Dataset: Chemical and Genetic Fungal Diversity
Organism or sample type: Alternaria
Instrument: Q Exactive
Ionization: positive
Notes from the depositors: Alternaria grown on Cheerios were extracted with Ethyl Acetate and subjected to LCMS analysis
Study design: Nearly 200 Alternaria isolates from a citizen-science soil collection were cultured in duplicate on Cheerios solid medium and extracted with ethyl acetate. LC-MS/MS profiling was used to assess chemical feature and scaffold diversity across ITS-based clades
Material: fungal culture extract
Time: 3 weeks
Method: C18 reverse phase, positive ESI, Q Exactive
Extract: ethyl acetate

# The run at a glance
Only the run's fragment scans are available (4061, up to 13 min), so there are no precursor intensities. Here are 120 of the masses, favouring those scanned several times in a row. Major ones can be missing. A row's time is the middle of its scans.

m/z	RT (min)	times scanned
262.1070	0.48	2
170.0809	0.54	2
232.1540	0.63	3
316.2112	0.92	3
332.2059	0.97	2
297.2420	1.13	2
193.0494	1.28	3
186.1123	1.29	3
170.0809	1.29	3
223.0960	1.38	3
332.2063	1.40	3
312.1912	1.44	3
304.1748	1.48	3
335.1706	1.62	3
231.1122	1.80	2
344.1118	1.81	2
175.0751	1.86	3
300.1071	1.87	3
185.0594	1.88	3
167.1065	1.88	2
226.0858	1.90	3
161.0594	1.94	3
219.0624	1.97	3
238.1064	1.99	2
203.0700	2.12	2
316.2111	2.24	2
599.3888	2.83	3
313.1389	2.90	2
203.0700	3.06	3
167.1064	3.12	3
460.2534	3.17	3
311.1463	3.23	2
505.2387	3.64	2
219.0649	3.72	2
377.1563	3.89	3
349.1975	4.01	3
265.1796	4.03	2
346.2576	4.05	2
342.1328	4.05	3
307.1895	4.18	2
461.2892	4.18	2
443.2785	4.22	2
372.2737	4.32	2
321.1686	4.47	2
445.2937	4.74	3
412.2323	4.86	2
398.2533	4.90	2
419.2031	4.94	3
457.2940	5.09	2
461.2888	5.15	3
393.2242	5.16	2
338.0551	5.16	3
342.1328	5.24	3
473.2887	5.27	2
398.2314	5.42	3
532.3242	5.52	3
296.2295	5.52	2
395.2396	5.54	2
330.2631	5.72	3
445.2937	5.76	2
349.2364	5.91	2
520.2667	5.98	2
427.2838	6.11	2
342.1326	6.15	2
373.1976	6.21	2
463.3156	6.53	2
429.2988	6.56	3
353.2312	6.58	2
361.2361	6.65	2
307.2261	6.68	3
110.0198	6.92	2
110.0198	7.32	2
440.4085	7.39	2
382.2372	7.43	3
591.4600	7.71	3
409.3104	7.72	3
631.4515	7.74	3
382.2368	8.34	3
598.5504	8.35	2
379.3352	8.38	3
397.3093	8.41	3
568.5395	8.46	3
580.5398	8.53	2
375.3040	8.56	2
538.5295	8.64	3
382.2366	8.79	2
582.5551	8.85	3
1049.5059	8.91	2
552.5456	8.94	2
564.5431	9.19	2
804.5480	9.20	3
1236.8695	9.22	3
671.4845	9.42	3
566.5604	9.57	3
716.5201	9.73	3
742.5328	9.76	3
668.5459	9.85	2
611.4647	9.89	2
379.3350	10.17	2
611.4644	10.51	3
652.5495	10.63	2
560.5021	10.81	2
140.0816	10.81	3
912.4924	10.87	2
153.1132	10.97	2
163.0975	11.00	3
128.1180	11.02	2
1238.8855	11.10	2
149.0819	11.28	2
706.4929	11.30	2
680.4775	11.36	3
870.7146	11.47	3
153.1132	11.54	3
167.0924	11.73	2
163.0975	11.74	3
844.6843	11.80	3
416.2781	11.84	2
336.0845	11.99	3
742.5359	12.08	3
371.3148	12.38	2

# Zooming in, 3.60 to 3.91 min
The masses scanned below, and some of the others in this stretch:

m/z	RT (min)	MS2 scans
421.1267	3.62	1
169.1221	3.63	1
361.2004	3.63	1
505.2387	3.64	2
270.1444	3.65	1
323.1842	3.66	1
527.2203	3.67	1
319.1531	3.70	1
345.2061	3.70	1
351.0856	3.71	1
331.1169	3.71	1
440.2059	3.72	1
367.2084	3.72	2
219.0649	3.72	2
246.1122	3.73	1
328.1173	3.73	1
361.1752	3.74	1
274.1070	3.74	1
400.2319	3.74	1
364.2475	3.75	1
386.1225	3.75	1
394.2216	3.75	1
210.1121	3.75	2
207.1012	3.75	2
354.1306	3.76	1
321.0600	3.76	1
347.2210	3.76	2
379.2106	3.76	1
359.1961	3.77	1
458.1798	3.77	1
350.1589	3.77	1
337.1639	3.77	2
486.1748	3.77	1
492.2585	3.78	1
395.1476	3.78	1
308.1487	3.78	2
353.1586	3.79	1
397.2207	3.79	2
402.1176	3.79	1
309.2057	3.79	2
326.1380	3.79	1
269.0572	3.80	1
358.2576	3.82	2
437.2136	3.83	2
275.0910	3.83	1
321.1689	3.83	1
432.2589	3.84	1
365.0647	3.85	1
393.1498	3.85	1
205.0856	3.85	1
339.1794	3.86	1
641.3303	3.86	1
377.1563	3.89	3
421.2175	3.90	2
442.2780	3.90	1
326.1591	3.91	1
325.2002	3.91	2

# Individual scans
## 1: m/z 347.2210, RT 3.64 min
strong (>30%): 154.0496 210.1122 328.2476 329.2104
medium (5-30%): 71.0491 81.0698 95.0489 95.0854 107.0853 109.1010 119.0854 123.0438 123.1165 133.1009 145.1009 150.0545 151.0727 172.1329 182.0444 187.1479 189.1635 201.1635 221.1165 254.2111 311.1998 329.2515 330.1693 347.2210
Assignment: C21H31O4+; most likely C21H30O4 as [M+H]+. No structure assigned.

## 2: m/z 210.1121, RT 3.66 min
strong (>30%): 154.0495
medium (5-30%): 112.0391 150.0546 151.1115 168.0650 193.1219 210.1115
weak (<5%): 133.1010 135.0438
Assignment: The ion is C11H16NO3+.
Fragment ions: m/z 112.0391 C5H6NO2+ (loss of C6H10O); m/z 133.1010 C10H13+ (loss of CH3NO3); m/z 135.0438 C8H7O2+ (loss of C3H9NO); m/z 150.0546 C8H8NO2+ (loss of C3H8O); m/z 151.1115 C10H15O+ (loss of CHNO2); m/z 154.0495 C7H8NO3+ (loss of C4H8); m/z 168.0650 C8H10NO3+ (loss of C3H6); m/z 210.1115 C11H16NO3+ (precursor)

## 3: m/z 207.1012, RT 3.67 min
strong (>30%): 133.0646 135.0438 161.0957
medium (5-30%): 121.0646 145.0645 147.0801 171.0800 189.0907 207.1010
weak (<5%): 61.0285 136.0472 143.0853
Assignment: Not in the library, but it fragments like Butylphthalide (CCCCC1OC(=O)c2ccccc21) offset by +15.9949 = +O. Ion C12H15O3+, neutral C12H14O3. The scaffold is a hypothesis.
Fragment ions: m/z 121.0646 C8H9O+ (loss of C4H6O2); m/z 133.0646 C9H9O+ (loss of C3H6O2); m/z 135.0438 C8H7O2+ (loss of C4H8O); m/z 143.0853 C11H11+ (loss of CH2O2 + H2O); m/z 161.0957 C11H13O+ (loss of CH2O2); m/z 171.0800 C12H11O+ (loss of 2 H2O); m/z 189.0907 C12H13O2+ (loss of H2O); m/z 207.1010 C12H15O3+ (precursor)

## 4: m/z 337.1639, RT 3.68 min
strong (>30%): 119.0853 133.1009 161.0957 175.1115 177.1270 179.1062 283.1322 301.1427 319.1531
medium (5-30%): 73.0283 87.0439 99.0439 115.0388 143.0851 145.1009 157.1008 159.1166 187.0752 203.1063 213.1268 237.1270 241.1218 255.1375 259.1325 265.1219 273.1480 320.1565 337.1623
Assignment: C18H25O6+; most likely C18H24O6 as [M+H]+. No structure assigned.
Candidates for C18H24O6 [M+H]+, with the chance of each: Dihydrotetrodecamycin, CC1OC(=O)C2=C1OC1C(O)C3(O)CCCCC3C(C)(C2=O)C1C, p=5%; CC(CCC(=O)O)C1=CCC2(C)OC3=C(CC12)C(=O)C(O)CC3O (in silico), p=3%; none of these, p=92%
Fragment ions: m/z 73.0283 C3H5O2+; m/z 87.0439 C4H7O2+; m/z 99.0439 C5H7O2+; m/z 115.0388 C5H7O3+; m/z 119.0853 C9H11+; m/z 133.1009 C10H13+; m/z 143.0851 C11H11+; m/z 145.1009 C11H13+; m/z 157.1008 C12H13+; m/z 159.1166 C12H15+; m/z 161.0957 C11H13O+; m/z 175.1115 C12H15O+; m/z 177.1270 C12H17O+; m/z 179.1062 C11H15O2+; m/z 187.0752 C12H11O2+; m/z 203.1063 C13H15O2+; m/z 213.1268 C15H17O+; m/z 237.1270 C17H17O+; m/z 241.1218 C16H17O2+; m/z 255.1375 C17H19O2+; m/z 259.1325 C16H19O3+ (loss of C2H6O3); m/z 265.1219 C18H17O2+; m/z 273.1480 C17H21O3+ (loss of CH2O2 + H2O); m/z 283.1322 C18H19O3+ (loss of 3 H2O); m/z 301.1427 C18H21O4+ (loss of 2 H2O); m/z 319.1531 C18H23O5+ (loss of H2O); m/z 337.1623 C18H25O6+ (precursor)

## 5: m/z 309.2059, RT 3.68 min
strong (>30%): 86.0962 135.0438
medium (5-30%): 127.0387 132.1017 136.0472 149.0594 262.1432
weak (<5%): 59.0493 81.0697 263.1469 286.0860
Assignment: Small ions: 132.1017 C6H14NO2+, 127.0387 C6H7O3+, 86.0962 C5H12N+. No formula scored well. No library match.

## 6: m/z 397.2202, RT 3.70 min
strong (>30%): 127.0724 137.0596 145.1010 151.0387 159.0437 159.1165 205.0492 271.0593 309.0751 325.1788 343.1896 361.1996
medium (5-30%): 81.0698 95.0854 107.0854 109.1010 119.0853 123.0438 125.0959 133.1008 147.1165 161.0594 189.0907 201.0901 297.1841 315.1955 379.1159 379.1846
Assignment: The ion is C21H33O7+. This scan alone may not settle the call.
Fragment ions: m/z 81.0698 C6H9+; m/z 95.0854 C7H11+; m/z 107.0854 C8H11+; m/z 109.1010 C8H13+; m/z 119.0853 C9H11+; m/z 123.0438 C7H7O2+; m/z 125.0959 C8H13O+; m/z 133.1008 C10H13+; m/z 137.0596 C8H9O2+; m/z 145.1010 C11H13+; m/z 147.1165 C11H15+; m/z 151.0387 C8H7O3+; m/z 159.0437 C10H7O2+; m/z 159.1165 C12H15+; m/z 161.0594 C10H9O2+; m/z 189.0907 C12H13O2+; m/z 201.0901 C13H13O2+; m/z 205.0492 C11H9O4+; m/z 297.1841 C20H25O2+; m/z 315.1955 C20H27O3+; m/z 325.1788 C21H25O3+; m/z 343.1896 C21H27O4+ (loss of 3 H2O); m/z 361.1996 C21H29O5+ (loss of 2 H2O)

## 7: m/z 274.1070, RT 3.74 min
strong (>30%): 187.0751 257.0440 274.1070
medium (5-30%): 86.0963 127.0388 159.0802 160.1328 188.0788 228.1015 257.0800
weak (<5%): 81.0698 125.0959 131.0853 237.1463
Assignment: Tentative composition C15H16NO4+.
Fragment ions: m/z 81.0698 C6H9+; m/z 127.0388 C6H7O3+; m/z 131.0853 C10H11+; m/z 159.0802 C11H11O+; m/z 187.0751 C12H11O2+ (loss of C3H5NO2); m/z 228.1015 C14H14NO2+ (loss of CH2O2); m/z 257.0800 C15H13O4+ (loss of NH3); m/z 274.1070 C15H16NO4+ (precursor)

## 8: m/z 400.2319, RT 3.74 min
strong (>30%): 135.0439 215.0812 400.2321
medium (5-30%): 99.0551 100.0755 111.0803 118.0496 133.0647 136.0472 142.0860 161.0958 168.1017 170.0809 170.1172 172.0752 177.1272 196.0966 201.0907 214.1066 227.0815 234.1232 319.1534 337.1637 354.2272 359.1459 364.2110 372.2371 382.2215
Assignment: The ion is C20H34NO7+. This scan alone may not settle the call.
Fragment ions: m/z 111.0803 C7H11O+; m/z 133.0647 C9H9O+; m/z 135.0439 C8H7O2+; m/z 161.0958 C11H13O+; m/z 168.1017 C9H14NO2+; m/z 170.0809 C8H12NO3+; m/z 170.1172 C9H16NO2+; m/z 172.0752 C11H10NO+; m/z 177.1272 C12H17O+; m/z 196.0966 C10H14NO3+; m/z 201.0907 C13H13O2+; m/z 214.1066 C10H16NO4+; m/z 319.1534 C18H23O5+; m/z 337.1637 C18H25O6+; m/z 354.2272 C19H32NO5+ (loss of CH2O2); m/z 364.2110 C20H30NO5+ (loss of 2 H2O); m/z 372.2371 C19H34NO6+ (loss of CO); m/z 382.2215 C20H32NO6+ (loss of H2O); m/z 400.2321 C20H34NO7+ (precursor)

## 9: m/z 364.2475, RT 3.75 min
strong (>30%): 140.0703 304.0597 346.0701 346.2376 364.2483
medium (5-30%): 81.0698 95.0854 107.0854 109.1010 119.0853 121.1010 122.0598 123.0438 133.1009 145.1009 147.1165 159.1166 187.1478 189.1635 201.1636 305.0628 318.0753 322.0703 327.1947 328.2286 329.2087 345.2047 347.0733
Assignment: The ion is C21H34NO4+.

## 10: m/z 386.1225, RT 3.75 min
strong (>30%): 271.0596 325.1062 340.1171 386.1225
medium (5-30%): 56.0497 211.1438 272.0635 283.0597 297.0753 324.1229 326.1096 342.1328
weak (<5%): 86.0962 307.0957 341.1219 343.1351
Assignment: C20H20NO7+; most likely C20H19NO7 as [M+H]+. No structure assigned.
Fragment ions: m/z 56.0497 C3H6N+; m/z 86.0962 C5H12N+; m/z 271.0596 C15H11O5+; m/z 283.0597 C16H11O5+; m/z 297.0753 C17H13O5+ (loss of C3H7NO2); m/z 307.0957 C19H15O4+ (loss of CH5NO3); m/z 324.1229 C19H18NO4+ (loss of CH2O3); m/z 325.1062 C19H17O5+ (loss of CH3NO2); m/z 340.1171 C19H18NO5+ (loss of CH2O2); m/z 342.1328 C19H20NO5+ (loss of CO2); m/z 386.1225 C20H20NO7+ (precursor)

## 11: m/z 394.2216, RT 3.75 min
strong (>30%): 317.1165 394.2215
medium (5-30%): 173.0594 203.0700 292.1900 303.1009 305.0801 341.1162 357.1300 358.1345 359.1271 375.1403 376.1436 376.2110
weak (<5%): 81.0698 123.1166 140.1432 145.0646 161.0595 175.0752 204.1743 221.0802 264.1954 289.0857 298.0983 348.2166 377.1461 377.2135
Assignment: The ion is C21H32NO6+. This scan alone may not settle the call.

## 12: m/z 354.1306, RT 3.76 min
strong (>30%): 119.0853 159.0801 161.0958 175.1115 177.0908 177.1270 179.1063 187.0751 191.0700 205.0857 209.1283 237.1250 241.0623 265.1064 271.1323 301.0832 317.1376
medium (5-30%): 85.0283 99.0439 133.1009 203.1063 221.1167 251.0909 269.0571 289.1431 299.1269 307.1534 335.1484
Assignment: Reads as calcium adduct ion (CaC11H26N2O8+).

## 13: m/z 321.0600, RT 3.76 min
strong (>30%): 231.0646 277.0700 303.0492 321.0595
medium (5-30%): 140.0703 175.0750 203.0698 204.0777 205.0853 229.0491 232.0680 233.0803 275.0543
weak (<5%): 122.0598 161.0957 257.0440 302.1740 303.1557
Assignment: Tentatively alternarian acid, COc1cc(O)c(C(=O)O)c(-c2c(C)cc(C(=O)O)oc2=O)c1 or a related isomer (C15H12O8, [M+H]+).
Candidates for C15H12O8 [M+H]+, with the chance of each: alternarian acid, COc1cc(O)c(C(=O)O)c(-c2c(C)cc(C(=O)O)oc2=O)c1, p=10%; Alternatain B, COc1cc(O)c(C(=O)O)c(-c2cc(=O)oc(C(=O)O)c2C)c1, p=5%; none of these, p=85%
Fragment ions: m/z 175.0750 C11H11O2+; m/z 203.0698 C12H11O3+; m/z 205.0853 C12H13O3+; m/z 229.0491 C13H9O4+ (loss of C2H4O4); m/z 231.0646 C13H11O4+ (loss of C2H2O4); m/z 233.0803 C13H13O4+ (loss of C2O4); m/z 257.0440 C14H9O5+ (loss of CH2O2 + H2O); m/z 275.0543 C14H11O6+ (loss of CH2O2); m/z 277.0700 C14H13O6+ (loss of CO2); m/z 303.0492 C15H11O7+ (loss of H2O); m/z 321.0595 C15H13O8+ (precursor)

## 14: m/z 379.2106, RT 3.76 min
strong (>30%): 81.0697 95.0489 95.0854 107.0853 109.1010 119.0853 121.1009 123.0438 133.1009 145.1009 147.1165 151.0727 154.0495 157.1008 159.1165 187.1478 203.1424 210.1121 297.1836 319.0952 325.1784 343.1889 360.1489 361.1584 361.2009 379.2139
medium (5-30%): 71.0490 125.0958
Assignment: C21H31O6+; most likely C21H30O6 as [M+H]+. No structure assigned.
Fragment ions: m/z 71.0490 C4H7O+; m/z 81.0697 C6H9+; m/z 95.0489 C6H7O+; m/z 95.0854 C7H11+; m/z 107.0853 C8H11+; m/z 109.1010 C8H13+; m/z 119.0853 C9H11+; m/z 123.0438 C7H7O2+; m/z 125.0958 C8H13O+; m/z 133.1009 C10H13+; m/z 145.1009 C11H13+; m/z 147.1165 C11H15+; m/z 157.1008 C12H13+; m/z 159.1165 C12H15+; m/z 187.1478 C14H19+; m/z 203.1424 C14H19O+; m/z 297.1836 C20H25O2+; m/z 325.1784 C21H25O3+ (loss of 3 H2O); m/z 343.1889 C21H27O4+ (loss of 2 H2O); m/z 361.2009 C21H29O5+ (loss of H2O); m/z 379.2139 C21H31O6+ (precursor)

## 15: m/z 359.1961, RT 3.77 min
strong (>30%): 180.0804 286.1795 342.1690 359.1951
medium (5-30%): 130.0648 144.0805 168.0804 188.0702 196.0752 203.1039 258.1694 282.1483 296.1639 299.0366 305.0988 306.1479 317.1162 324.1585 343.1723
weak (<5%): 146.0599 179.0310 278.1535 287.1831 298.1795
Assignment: C20H27N2O4+; most likely C20H26N2O4 as [M+H]+. No structure assigned.
Candidates for C20H26N2O4 [M+H]+, with the chance of each: O=C(O)CCCCCCCC1NC(C(=O)O)Cc2c1[nH]c1ccccc21 (in silico), p=17%; none of these, p=83%
Fragment ions: m/z 130.0648 C9H8N+; m/z 144.0805 C10H10N+; m/z 146.0599 C9H8NO+; m/z 168.0804 C12H10N+; m/z 180.0804 C13H10N+; m/z 188.0702 C11H10NO2+; m/z 196.0752 C13H10NO+; m/z 278.1535 C19H20NO+; m/z 282.1483 C18H20NO2+ (loss of C2H7NO2); m/z 286.1795 C18H24NO2+ (loss of C2H3NO2); m/z 296.1639 C19H22NO2+ (loss of CH5NO2); m/z 298.1795 C19H24NO2+ (loss of CH3NO2); m/z 306.1479 C20H20NO2+ (loss of 2 H2O + NH3); m/z 324.1585 C20H22NO3+ (loss of H2O + NH3); m/z 342.1690 C20H24NO4+ (loss of NH3); m/z 359.1951 C20H27N2O4+ (precursor)

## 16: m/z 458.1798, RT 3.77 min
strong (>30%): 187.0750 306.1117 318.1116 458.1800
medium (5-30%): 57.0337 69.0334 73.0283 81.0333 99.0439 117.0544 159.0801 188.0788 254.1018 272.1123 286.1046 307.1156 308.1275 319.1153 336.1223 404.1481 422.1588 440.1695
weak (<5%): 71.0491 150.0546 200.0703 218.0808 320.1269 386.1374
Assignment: C24H28NO8+; most likely C24H27NO8 as [M+H]+. No structure assigned.
Fragment ions: m/z 57.0337 C3H5O+; m/z 69.0334 C4H5O+; m/z 71.0491 C4H7O+; m/z 73.0283 C3H5O2+; m/z 81.0333 C5H5O+; m/z 99.0439 C5H7O2+; m/z 117.0544 C5H9O3+; m/z 150.0546 C8H8NO2+; m/z 159.0801 C11H11O+; m/z 187.0750 C12H11O2+; m/z 200.0703 C12H10NO2+; m/z 218.0808 C12H12NO3+; m/z 254.1018 C12H16NO5+; m/z 272.1123 C12H18NO6+; m/z 286.1046 C13H18O7+•; m/z 306.1117 C19H16NO3+; m/z 308.1275 C19H18NO3+; m/z 320.1269 C20H18NO3+; m/z 336.1223 C20H18NO4+; m/z 386.1374 C24H20NO4+; m/z 404.1481 C24H22NO5+ (loss of 3 H2O); m/z 422.1588 C24H24NO6+ (loss of 2 H2O); m/z 440.1695 C24H26NO7+ (loss of H2O); m/z 458.1800 C24H28NO8+ (precursor)

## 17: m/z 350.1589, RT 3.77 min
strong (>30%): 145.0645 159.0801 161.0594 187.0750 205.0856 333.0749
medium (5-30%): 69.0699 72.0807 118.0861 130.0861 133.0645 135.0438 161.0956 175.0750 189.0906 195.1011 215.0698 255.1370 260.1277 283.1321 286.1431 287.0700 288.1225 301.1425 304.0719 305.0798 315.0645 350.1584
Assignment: C18H24NO6+; most likely C18H23NO6 as [M+H]+. No structure assigned.
Fragment ions: m/z 69.0699 C5H9+; m/z 72.0807 C4H10N+; m/z 118.0861 C5H12NO2+; m/z 130.0861 C6H12NO2+; m/z 133.0645 C9H9O+; m/z 135.0438 C8H7O2+; m/z 145.0645 C10H9O+; m/z 159.0801 C11H11O+; m/z 161.0594 C10H9O2+; m/z 161.0956 C11H13O+; m/z 175.0750 C11H11O2+; m/z 187.0750 C12H11O2+; m/z 189.0906 C12H13O2+; m/z 195.1011 C11H15O3+; m/z 205.0856 C12H13O3+; m/z 215.0698 C13H11O3+; m/z 255.1370 C17H19O2+ (loss of CH5NO4); m/z 260.1277 C15H18NO3+ (loss of C3H6O3); m/z 286.1431 C17H20NO3+ (loss of CH2O2 + H2O); m/z 288.1225 C16H18NO4+ (loss of C2H6O2); m/z 350.1584 C18H24NO6+ (precursor)

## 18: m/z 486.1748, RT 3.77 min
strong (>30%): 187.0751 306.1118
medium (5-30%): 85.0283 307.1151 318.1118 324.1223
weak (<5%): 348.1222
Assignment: C25H28NO9+; most likely C25H27NO9 as [M+H]+. No structure assigned.
Fragment ions: m/z 85.0283 C4H5O2+; m/z 187.0751 C12H11O2+; m/z 306.1118 C19H16NO3+; m/z 318.1118 C20H16NO3+; m/z 324.1223 C19H18NO4+; m/z 348.1222 C21H18NO4+

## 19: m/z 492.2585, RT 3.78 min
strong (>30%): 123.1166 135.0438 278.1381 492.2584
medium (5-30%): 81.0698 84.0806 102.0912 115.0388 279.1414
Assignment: Ranked ion formulas (unconfirmed): C26H38NO8+ 0.86. Under C26H38NO8+: assigned product ions: 278.1381 C15H20NO4+, 135.0438 C8H7O2+, 123.1166 C9H15+, 115.0388 C5H7O3+, 81.0698 C6H9+. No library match.

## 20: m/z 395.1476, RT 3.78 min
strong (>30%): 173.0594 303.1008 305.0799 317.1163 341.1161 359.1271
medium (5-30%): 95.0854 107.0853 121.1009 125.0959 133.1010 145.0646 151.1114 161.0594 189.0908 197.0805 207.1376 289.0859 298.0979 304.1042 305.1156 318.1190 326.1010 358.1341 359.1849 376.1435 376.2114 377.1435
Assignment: Tentative composition C23H23O6+.
Candidates for C23H22O6 [M+H]+, with the chance of each: Acetosellin, CC=CC=CC=Cc1cc(O)c2c3c1C1=C(COC(CO)C1)C(=O)C3(C)OC2=O, p=14%; COC1=CC(=O)c2c(cc(CC=CCO)c(C(O)c3ccccc3)c2OC)C1=O, p=8%; none of these, p=78%
Fragment ions: m/z 95.0854 C7H11+; m/z 107.0853 C8H11+; m/z 125.0959 C8H13O+; m/z 133.1010 C10H13+; m/z 145.0646 C10H9O+; m/z 151.1114 C10H15O+; m/z 161.0594 C10H9O2+; m/z 173.0594 C11H9O2+; m/z 189.0908 C12H13O2+; m/z 197.0805 C10H13O4+; m/z 289.0859 C19H13O3+; m/z 298.0979 C21H14O2+•; m/z 303.1008 C20H15O3+ (loss of C3H8O3); m/z 305.0799 C19H13O4+ (loss of C4H10O2); m/z 317.1163 C21H17O3+ (loss of C2H6O3); m/z 341.1161 C23H17O3+ (loss of 3 H2O); m/z 359.1271 C23H19O4+ (loss of 2 H2O)

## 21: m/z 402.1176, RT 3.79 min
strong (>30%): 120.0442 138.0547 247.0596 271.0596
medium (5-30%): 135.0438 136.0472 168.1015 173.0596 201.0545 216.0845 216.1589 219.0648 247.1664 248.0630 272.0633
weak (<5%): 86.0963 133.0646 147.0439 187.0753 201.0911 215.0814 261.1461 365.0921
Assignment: Tentative composition C20H20NO8+.
Fragment ions: m/z 133.0646 C9H9O+; m/z 135.0438 C8H7O2+; m/z 147.0439 C9H7O2+; m/z 168.1015 C9H14NO2+; m/z 173.0596 C11H9O2+; m/z 187.0753 C12H11O2+; m/z 201.0545 C12H9O3+; m/z 201.0911 C13H13O2+; m/z 219.0648 C12H11O4+; m/z 247.0596 C13H11O5+; m/z 271.0596 C15H11O5+

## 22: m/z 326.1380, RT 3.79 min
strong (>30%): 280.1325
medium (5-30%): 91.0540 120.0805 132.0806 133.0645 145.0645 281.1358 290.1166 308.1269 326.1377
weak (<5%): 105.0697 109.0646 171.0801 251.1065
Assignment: C19H20NO4+; most likely C19H19NO4 as [M+H]+. No structure assigned.
Fragment ions: m/z 91.0540 C7H7+; m/z 105.0697 C8H9+; m/z 109.0646 C7H9O+; m/z 120.0805 C8H10N+; m/z 132.0806 C9H10N+; m/z 133.0645 C9H9O+; m/z 145.0645 C10H9O+; m/z 171.0801 C12H11O+; m/z 251.1065 C17H15O2+ (loss of C2H5NO2); m/z 280.1325 C18H18NO2+ (loss of CH2O2); m/z 290.1166 C19H16NO2+ (loss of 2 H2O); m/z 308.1269 C19H18NO3+ (loss of H2O); m/z 326.1377 C19H20NO4+ (precursor)

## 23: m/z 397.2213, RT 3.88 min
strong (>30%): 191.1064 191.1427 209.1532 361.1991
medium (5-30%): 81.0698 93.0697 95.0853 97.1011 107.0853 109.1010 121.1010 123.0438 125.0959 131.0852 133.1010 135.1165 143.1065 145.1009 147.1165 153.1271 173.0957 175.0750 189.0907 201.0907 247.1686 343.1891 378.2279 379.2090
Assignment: Tentative composition C21H33O7+. This scan alone may not settle the call.
Fragment ions: m/z 81.0698 C6H9+; m/z 93.0697 C7H9+; m/z 95.0853 C7H11+; m/z 97.1011 C7H13+; m/z 107.0853 C8H11+; m/z 109.1010 C8H13+; m/z 123.0438 C7H7O2+; m/z 125.0959 C8H13O+; m/z 131.0852 C10H11+; m/z 133.1010 C10H13+; m/z 135.1165 C10H15+; m/z 143.1065 C8H15O2+; m/z 145.1009 C11H13+; m/z 147.1165 C11H15+; m/z 153.1271 C10H17O+; m/z 173.0957 C12H13O+; m/z 175.0750 C11H11O2+; m/z 189.0907 C12H13O2+; m/z 191.1064 C12H15O2+; m/z 191.1427 C13H19O+; m/z 201.0907 C13H13O2+; m/z 209.1532 C13H21O2+; m/z 247.1686 C16H23O2+; m/z 343.1891 C21H27O4+ (loss of 3 H2O); m/z 361.1991 C21H29O5+ (loss of 2 H2O)

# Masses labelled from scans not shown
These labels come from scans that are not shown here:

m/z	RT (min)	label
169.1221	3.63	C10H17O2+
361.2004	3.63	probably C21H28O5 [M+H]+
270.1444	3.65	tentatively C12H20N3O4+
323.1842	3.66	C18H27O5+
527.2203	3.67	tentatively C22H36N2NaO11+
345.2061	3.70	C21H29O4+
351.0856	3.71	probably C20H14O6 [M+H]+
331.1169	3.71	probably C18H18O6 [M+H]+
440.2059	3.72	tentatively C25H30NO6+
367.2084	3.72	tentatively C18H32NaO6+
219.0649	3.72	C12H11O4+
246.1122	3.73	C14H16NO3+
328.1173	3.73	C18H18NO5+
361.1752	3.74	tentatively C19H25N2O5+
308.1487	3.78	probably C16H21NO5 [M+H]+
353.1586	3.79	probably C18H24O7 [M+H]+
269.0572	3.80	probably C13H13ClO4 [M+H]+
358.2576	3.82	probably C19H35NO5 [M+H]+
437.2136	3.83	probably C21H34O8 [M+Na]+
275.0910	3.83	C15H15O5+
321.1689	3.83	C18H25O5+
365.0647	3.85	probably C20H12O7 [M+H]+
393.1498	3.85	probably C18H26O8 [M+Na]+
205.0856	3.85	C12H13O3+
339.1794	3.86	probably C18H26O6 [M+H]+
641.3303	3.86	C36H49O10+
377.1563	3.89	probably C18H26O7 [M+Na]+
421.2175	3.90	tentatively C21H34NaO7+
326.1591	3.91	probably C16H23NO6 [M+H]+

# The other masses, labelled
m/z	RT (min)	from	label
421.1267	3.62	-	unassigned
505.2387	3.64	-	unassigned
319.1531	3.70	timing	probably [M+H-H2O]+ of the molecule that gives 337.1639 (C18H24O6)
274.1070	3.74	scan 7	tentatively C15H16NO4+
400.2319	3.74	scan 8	probably C20H34NO7+
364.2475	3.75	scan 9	probably C21H34NO4+
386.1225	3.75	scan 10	probably C20H19NO7 [M+H]+
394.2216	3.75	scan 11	probably C21H32NO6+
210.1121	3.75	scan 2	C11H16NO3+
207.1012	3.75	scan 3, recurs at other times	C12H15O3+ (perhaps background, or a peak's tail)
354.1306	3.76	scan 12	probably a calcium adduct ion
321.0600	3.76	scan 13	tentatively alternarian acid or an isomer, C15H12O8 [M+H]+
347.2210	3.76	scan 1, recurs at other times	probably C21H30O4 [M+H]+ (perhaps background, or a peak's tail)
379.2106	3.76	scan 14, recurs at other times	probably C21H30O6 [M+H]+ (perhaps background, or a peak's tail)
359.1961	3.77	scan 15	probably C20H26N2O4 [M+H]+
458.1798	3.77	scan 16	probably C24H27NO8 [M+H]+
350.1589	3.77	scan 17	probably C18H23NO6 [M+H]+
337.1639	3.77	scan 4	probably C18H24O6 [M+H]+
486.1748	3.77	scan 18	probably C25H27NO9 [M+H]+
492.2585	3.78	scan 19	unassigned
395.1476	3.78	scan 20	tentatively C23H23O6+
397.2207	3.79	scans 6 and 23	probably C21H33O7+
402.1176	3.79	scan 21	tentatively C20H20NO8+
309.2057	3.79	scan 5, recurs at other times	unassigned (perhaps background, or a peak's tail)
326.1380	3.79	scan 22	probably C19H19NO4 [M+H]+
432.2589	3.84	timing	probably [M+NH4]+ of the molecule that gives 437.2136 (C21H34O8)
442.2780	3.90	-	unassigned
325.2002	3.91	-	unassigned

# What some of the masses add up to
- At 3.77 min, 2 masses probably come from one molecule, C18H24O6: 337.1639 [M+H]+ and 319.1531 [M+H-H2O]+.
- At 3.83 min, 2 masses probably come from one molecule, C21H34O8: 437.2136 [M+Na]+ and 432.2589 [M+NH4]+.